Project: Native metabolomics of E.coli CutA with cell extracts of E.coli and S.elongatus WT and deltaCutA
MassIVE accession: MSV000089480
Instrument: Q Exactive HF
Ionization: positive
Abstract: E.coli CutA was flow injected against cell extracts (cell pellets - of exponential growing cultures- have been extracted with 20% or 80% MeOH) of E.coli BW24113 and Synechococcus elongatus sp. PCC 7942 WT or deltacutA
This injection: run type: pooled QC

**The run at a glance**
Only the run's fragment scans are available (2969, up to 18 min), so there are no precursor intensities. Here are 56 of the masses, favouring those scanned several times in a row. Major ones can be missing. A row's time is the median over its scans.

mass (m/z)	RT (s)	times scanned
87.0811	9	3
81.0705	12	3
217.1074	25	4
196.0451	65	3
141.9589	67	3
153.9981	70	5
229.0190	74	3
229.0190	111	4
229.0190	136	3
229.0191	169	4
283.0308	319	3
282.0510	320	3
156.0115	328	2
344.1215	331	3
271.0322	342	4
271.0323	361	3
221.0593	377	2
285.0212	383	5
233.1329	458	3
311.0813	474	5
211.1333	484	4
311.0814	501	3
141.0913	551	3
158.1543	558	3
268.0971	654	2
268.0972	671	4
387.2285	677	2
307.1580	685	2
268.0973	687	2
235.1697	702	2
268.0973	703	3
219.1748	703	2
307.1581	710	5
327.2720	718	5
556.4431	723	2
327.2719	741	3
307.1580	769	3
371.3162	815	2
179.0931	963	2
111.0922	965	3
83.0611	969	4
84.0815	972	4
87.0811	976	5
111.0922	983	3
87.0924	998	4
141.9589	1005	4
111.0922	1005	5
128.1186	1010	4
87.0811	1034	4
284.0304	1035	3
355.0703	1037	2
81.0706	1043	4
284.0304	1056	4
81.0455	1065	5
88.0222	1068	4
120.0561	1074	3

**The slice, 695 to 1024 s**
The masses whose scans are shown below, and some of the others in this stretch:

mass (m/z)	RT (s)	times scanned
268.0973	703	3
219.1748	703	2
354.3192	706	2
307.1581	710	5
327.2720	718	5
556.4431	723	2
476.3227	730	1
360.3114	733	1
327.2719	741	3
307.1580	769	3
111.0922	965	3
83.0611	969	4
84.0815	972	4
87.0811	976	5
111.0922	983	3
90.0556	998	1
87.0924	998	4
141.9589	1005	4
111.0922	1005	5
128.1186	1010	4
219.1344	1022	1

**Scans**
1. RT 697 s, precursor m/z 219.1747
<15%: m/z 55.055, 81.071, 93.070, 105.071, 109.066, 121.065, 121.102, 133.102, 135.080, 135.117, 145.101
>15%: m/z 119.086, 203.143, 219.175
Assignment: Tentatively 3,5-Di-tert-butyl-4-hydroxybenzyl alcohol, CC(C)(C)c1cc(CO)cc(C(C)(C)C)c1O (C15H24O2, [M+H-H2O]+). Confidence 0.63. Class: Benzene and substituted derivatives.
Candidates for C15H24O2 [M+H-H2O]+, with the chance of each: 3,5-Di-tert-butyl-4-hydroxybenzyl alcohol, CC(C)(C)c1cc(CO)cc(C(C)(C)C)c1O 0.63 | 2,6-di-tert-butyl-4-methoxyphenol, COc1cc(C(C)(C)C)c(O)c(C(C)(C)C)c1 0.03 | none of these 0.34
Fragment ions: 219.175: precursor | 203.143: C14H19O+ (loss of CH4) | 145.101: C11H13+ (loss of C4H10O) | 135.117: C10H15+ (loss of C5H8O) | 133.102: C10H13+ (loss of C5H10O) | 121.102: C9H13+ (loss of C6H10O) | 121.065: C8H9O+ (loss of C7H14) | 119.086: C9H11+ | 109.066: C7H9O+ | 105.071: C8H9+ | 93.070: C7H9+ | 81.071: C6H9+ | 55.055: C4H7+

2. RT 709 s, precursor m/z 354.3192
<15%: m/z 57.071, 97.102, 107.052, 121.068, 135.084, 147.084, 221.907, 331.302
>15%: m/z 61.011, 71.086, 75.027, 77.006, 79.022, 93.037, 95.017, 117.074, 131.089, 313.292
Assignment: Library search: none. No formula scored well. By mass alone: 97.102 C7H13+, 71.086 C5H11+.

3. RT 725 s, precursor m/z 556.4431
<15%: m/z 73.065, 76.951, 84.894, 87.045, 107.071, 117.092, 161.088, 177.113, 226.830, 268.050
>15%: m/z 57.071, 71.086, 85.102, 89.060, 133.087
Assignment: Tentatively Octaethylene glycol monododecyl ether, CCCCCCCCCCCCOCCOCCOCCOCCOCCOCCOCCOCCO or a related isomer (C28H58O9, [M+NH4]+). Confidence 0.57. Class: Organooxygen compounds.
Fragment ions: 177.113: C8H17O4+ | 133.087: C6H13O3+ | 117.092: C6H13O2+ | 89.060: C4H9O2+ | 85.102: C6H13+ | 73.065: C4H9O+ | 71.086: C5H11+ | 57.071: C4H9+

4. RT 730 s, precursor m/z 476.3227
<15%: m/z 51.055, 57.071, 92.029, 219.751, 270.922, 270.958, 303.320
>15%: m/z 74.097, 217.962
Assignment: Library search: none. Candidate ion formulas, none certain: C24H46NO8+, score 0.21. By mass alone: 74.097 C4H12N+.

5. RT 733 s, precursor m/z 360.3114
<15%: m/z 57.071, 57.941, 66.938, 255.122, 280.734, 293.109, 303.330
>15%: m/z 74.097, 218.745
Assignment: Ion formula probably C20H42NO4+. Another ion of the same compound would help confirm this. Confidence 0.56.
Fragment ions: 74.097: C4H12N+ | 57.071: C4H9+

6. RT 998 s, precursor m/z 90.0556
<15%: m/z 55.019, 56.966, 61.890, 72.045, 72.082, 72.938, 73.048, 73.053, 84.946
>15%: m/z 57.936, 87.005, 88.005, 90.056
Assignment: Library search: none. No formula scored well. Losses from the precursor: H2O to 72.045, H2O + NH3 to 55.019. By mass alone: 72.045 C3H6NO+.

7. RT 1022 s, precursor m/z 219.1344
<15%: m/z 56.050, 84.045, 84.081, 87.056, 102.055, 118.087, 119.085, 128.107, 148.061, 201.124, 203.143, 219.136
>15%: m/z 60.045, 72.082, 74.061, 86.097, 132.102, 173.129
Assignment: Ion C9H19N2O4+, likely [M+H]+ of C9H18N2O4; structure open. Confidence 0.98. Class: Carboxylic acids and derivatives.
Fragment ions: 219.136: precursor | 173.129: C8H17N2O2+ (loss of CH2O2) | 148.061: C5H10NO4+ (loss of C4H9N) | 132.102: C6H14NO2+ (loss of C3H5NO2) | 86.097: C5H12N+ | 74.061: C3H8NO+ | 72.082: C4H10N+ | 60.045: C2H6NO+

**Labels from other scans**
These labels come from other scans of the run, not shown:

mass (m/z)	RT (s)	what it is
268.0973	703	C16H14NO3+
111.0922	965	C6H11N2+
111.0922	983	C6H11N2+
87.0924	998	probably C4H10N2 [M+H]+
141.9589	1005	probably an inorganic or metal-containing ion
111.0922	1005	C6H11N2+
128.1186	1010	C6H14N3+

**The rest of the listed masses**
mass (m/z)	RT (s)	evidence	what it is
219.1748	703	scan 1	tentatively 3,5-Di-tert-butyl-4-hydroxybenzyl alcohol, C15H24O2 [M+H-H2O]+, usually a lab contaminant
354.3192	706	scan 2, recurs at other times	not assigned (perhaps background, or a peak's tail)
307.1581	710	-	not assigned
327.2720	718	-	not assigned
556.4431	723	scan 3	tentatively Octaethylene glycol monododecyl ether or an isomer, C28H58O9 [M+NH4]+, usually a lab contaminant
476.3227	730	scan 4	not assigned
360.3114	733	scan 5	tentatively C20H42NO4+
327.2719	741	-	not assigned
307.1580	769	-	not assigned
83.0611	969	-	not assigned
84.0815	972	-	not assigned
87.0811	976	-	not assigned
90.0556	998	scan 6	not assigned
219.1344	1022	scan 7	probably C9H18N2O4 [M+H]+